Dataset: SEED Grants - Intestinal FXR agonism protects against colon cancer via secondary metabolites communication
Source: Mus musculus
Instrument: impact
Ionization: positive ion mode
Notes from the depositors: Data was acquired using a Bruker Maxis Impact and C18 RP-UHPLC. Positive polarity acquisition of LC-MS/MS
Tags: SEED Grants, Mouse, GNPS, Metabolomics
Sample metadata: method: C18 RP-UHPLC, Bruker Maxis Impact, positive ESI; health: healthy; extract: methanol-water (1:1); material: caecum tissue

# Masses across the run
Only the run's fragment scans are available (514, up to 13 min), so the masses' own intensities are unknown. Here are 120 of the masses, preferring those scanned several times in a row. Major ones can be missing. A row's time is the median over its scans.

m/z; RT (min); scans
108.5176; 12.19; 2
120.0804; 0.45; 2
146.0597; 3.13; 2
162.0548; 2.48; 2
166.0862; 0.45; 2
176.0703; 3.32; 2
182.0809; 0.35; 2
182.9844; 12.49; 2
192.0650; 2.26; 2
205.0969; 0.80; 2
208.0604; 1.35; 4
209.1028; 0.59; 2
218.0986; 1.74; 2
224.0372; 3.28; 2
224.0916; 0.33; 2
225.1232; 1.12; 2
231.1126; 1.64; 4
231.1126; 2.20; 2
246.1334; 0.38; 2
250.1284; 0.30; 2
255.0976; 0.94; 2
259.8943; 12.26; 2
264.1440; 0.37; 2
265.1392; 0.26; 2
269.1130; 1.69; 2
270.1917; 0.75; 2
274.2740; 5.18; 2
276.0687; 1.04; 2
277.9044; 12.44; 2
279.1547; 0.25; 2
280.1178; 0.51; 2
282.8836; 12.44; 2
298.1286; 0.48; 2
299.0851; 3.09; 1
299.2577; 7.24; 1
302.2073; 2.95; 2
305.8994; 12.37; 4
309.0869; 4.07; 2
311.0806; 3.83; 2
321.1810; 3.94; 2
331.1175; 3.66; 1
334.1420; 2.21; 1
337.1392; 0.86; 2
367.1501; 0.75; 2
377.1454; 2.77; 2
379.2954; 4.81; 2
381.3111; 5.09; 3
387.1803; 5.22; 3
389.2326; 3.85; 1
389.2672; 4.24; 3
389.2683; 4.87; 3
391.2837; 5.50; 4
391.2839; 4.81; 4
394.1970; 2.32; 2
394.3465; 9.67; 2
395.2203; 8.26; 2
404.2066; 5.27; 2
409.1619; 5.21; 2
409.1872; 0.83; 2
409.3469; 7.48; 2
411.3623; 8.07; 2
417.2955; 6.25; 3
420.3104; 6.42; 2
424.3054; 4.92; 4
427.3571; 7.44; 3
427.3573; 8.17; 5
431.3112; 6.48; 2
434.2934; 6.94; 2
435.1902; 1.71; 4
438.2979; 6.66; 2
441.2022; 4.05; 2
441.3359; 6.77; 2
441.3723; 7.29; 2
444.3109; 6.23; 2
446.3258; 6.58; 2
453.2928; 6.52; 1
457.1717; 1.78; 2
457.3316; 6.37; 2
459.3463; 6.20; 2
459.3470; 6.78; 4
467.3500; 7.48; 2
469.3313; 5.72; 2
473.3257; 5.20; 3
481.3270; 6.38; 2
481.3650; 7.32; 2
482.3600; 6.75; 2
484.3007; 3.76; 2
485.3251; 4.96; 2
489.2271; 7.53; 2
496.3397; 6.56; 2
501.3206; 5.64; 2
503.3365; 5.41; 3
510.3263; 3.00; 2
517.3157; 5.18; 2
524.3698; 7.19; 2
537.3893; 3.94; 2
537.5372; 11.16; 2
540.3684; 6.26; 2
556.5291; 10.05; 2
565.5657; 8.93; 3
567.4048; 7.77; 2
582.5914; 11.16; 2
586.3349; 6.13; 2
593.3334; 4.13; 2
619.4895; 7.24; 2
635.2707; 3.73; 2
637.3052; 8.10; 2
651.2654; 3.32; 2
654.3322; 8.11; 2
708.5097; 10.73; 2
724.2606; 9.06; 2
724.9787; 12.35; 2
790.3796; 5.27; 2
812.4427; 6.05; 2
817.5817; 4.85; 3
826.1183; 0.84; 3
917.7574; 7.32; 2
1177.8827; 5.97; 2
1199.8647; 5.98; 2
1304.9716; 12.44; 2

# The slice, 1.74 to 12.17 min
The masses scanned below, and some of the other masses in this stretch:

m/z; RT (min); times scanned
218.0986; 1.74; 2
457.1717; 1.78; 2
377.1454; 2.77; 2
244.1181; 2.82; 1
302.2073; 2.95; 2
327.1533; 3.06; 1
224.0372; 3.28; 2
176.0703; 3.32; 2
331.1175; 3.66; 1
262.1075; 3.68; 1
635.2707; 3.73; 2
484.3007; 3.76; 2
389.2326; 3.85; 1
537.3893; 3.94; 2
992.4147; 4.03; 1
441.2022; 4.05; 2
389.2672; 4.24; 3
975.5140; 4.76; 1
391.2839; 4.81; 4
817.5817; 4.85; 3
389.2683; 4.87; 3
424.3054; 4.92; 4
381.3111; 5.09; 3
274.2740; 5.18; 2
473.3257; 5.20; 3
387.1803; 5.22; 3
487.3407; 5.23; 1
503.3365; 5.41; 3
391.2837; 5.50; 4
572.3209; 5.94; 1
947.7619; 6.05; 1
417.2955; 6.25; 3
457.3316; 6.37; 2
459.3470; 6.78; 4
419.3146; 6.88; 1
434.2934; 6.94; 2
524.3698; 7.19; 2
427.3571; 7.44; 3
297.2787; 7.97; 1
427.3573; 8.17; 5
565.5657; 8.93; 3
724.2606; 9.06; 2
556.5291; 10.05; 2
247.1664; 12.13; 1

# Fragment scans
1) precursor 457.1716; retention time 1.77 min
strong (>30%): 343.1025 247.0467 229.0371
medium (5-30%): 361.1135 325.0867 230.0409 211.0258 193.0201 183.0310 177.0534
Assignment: No annotation.

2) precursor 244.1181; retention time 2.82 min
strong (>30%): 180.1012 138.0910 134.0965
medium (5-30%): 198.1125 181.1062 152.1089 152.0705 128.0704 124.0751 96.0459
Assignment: Ion formula C11H18NO5+; adduct and structure open.
Assigned peaks: 124.0751 = C7H10NO+ (loss of C4H8O4); 128.0704 = C6H10NO2+ (loss of C5H8O3); 134.0965 = C9H12N+ (loss of C2H6O5); 138.0910 = C8H12NO+ (loss of C3H6O4); 152.0705 = C8H10NO2+ (loss of C3H8O3); 180.1012 = C10H14NO2+ (loss of CH2O2 + H2O); 198.1125 = C10H16NO3+ (loss of CH2O2)

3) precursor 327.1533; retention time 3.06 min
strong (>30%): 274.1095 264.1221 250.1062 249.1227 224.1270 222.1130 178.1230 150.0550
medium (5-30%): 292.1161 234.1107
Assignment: Likely formula C15H22N2O6 ([M+H]+, ion C15H23N2O6+).
Assigned peaks: 150.0550 = C8H8NO2+ (loss of C7H15NO4); 178.1230 = C11H16NO+ (loss of C4H7NO5); 224.1270 = C12H18NO3+ (loss of C3H5NO3); 249.1227 = C13H17N2O3+ (loss of C2H6O3); 250.1062 = C13H16NO4+ (loss of C2H7NO2); 264.1221 = C14H18NO4+ (loss of CH5NO2); 292.1161 = C15H18NO5+ (loss of H2O + NH3)

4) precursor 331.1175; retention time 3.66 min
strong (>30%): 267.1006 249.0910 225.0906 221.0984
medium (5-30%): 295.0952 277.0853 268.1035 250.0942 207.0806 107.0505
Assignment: Likely formula C18H18O6 ([M+H]+, ion C18H19O6+).
Assigned peaks: 207.0806 = C15H11O+ (loss of C3H8O5); 225.0906 = C15H13O2+ (loss of C3H6O4); 249.0910 = C17H13O2+; 267.1006 = C17H15O3+ (loss of CH2O2 + H2O); 277.0853 = C18H13O3+ (loss of 3 H2O); 295.0952 = C18H15O4+ (loss of 2 H2O)

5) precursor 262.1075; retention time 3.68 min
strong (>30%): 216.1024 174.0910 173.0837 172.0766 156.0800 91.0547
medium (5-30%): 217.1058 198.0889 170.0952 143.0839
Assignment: Likely formula C14H15NO4 ([M+H]+, ion C14H16NO4+).
Assigned peaks: 91.0547 = C7H7+ (loss of C7H9NO4); 156.0800 = C11H10N+ (loss of C3H6O4); 170.0952 = C12H12N+ (loss of C2H4O4); 173.0837 = C11H11NO+•; 174.0910 = C11H12NO+ (loss of C3H4O3); 198.0889 = C10H14O4+•; 216.1024 = C13H14NO2+ (loss of CH2O2)

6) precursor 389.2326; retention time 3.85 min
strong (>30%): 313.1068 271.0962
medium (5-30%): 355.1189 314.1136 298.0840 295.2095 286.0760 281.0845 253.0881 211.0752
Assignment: No confident match or formula.

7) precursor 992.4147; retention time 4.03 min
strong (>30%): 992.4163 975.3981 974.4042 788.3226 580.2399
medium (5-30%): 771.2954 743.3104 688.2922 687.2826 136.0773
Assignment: Likely Legumenin, CC(C)C1NC(=O)C2NC(=O)C(Cc3ccc(O)cc3)NC(=O)C3CCCN3C(=O)C3CC(Oc4ccc(cc4)CC(NC1=O)C(=O)NC(C(C)O)C(=O)NC(C(=O)O)Cc1cn2c2ccccc12)C(=O)N3 or a close isomer (C50H57N9O13, [M+H]+). Likely class: Carboxylic acids and derivatives.
Assigned peaks: 974.4042 = C50H56N9O12+ (loss of H2O); 992.4163 = C50H58N9O13+ (precursor)

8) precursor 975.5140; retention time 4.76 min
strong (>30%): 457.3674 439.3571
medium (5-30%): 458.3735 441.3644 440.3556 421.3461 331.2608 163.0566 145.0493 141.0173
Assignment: Likely formula C48H78O20 ([M+H]+, ion C48H79O20+).
Assigned peaks: 141.0173 = C6H5O4+; 145.0493 = C6H9O4+; 421.3461 = C30H45O+; 439.3571 = C30H47O2+; 457.3674 = C30H49O3+

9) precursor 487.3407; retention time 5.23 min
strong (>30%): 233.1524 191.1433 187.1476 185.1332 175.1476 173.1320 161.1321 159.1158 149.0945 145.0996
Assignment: Ion formula C30H47O5+; adduct and structure open. Likely class: Prenol lipids.
Assigned peaks: 159.1158 = C12H15+; 161.1321 = C12H17+; 173.1320 = C13H17+; 175.1476 = C13H19+; 187.1476 = C14H19+; 191.1433 = C13H19O+; 233.1524 = C15H21O2+

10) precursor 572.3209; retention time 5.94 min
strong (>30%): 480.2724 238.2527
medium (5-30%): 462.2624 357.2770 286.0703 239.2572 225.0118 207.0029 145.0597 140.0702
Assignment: Fragments with one fitting formula: 145.0597 C5H9N2O3+, 140.0702 C7H10NO2+.

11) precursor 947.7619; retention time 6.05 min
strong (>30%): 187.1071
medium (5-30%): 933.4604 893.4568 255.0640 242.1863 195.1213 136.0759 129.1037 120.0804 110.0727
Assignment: Fragments with one fitting formula: 136.0759 C8H10NO+, 120.0804 C8H10N+.

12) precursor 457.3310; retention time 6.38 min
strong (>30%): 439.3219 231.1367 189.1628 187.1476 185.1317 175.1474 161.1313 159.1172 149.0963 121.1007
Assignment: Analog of Betulonic acid (C=C(C)C1CCC2(C(=O)O)CCC3(C)C(CCC4C5(C)CCC(=O)C(C)(C)C5CCC43C)C12); mass difference +1.9793, +O -CH2. So [M+H]+ of C29H44O4. The scaffold is a hypothesis.
Assigned peaks: 121.1007 = C9H13+; 149.0963 = C10H13O+; 159.1172 = C12H15+; 161.1313 = C12H17+; 175.1474 = C13H19+; 185.1317 = C14H17+; 187.1476 = C14H19+; 189.1628 = C14H21+

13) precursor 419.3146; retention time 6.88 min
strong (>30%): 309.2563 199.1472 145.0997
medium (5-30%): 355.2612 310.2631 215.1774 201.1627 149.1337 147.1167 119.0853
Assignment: Likely formula C26H42O4 ([M+H]+, ion C26H43O4+). Likely class: Steroids and steroid derivatives.
Assigned peaks: 119.0853 = C9H11+; 147.1167 = C11H15+; 199.1472 = C15H19+; 201.1627 = C15H21+; 309.2563 = C23H33+; 355.2612 = C24H35O2+
Candidates for C26H42O4 [M+H]+, with the chance of each: 0.12 CCOC(=O)CCC(C)C1CCC2C3CCC4CC(O)CCC4(C)C3CC(=O)C12C (in silico); 0.04 COC(=O)CCC(C)C1CCC2C3CCC4CC(OC)CCC4(C)C3CC(=O)C12C; 0.84 other

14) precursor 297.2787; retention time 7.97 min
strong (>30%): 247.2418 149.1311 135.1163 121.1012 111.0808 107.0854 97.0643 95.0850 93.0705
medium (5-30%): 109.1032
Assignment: Lipid FA 18:1 methyl ester (C19H36O2, [M+H]+); chains and positions are not fixed.
Assigned peaks: 93.0705 = C7H9+; 95.0850 = C7H11+; 97.0643 = C6H9O+; 107.0854 = C8H11+; 111.0808 = C7H11O+ (loss of C12H26O); 121.1012 = C9H13+; 135.1163 = C10H15+; 247.2418 = C18H31+

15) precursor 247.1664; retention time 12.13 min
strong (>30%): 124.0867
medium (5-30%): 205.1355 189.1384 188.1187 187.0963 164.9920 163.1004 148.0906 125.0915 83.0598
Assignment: Ion formula C12H19N6+; adduct and structure open.
Assigned peaks: 83.0598 = C4H7N2+ (loss of C8H12N4); 124.0867 = C6H10N3+ (loss of C6H9N3); 188.1187 = C11H14N3+ (loss of CH5N3)

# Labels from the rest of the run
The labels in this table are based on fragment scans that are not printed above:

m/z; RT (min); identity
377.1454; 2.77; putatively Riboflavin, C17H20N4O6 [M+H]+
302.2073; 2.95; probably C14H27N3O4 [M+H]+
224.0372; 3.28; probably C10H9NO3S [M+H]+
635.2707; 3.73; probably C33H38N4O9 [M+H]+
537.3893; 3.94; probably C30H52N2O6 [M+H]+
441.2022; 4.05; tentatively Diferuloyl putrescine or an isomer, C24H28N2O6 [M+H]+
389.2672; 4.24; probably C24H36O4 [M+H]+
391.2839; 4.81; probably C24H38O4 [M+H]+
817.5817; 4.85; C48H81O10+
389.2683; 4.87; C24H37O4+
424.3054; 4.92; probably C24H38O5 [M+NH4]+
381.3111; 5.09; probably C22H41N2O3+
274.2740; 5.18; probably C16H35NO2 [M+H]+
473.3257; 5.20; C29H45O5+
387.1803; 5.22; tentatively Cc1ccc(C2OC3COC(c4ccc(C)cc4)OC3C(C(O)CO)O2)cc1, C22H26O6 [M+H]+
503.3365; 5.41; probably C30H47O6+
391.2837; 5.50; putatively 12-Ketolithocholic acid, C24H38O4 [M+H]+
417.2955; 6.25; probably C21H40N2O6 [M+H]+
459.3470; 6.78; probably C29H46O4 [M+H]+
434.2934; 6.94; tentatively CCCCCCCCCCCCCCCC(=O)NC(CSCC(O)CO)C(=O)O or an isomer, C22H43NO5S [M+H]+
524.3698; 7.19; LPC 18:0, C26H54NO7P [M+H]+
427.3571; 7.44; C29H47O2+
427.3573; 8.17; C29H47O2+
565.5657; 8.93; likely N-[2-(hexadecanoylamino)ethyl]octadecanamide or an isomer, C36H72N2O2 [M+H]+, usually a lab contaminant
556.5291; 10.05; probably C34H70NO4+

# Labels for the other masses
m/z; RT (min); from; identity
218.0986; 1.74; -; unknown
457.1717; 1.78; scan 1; unknown
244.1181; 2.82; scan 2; C11H18NO5+
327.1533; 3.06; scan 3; probably C15H22N2O6 [M+H]+
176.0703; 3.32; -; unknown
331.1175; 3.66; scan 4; probably C18H18O6 [M+H]+
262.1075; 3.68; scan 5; probably C14H15NO4 [M+H]+
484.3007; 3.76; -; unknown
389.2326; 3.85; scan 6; unknown
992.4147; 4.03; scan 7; likely Legumenin or an isomer, C50H57N9O13 [M+H]+
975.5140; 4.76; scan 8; probably C48H78O20 [M+H]+
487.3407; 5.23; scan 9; C30H47O5+
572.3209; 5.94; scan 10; unknown
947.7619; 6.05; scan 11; unknown
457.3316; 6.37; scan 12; probably C29H44O4 [M+H]+
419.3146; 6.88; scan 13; probably C26H42O4 [M+H]+
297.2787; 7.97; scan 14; FA 18:1 methyl ester, C19H36O2 [M+H]+
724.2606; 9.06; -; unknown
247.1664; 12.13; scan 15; C12H19N6+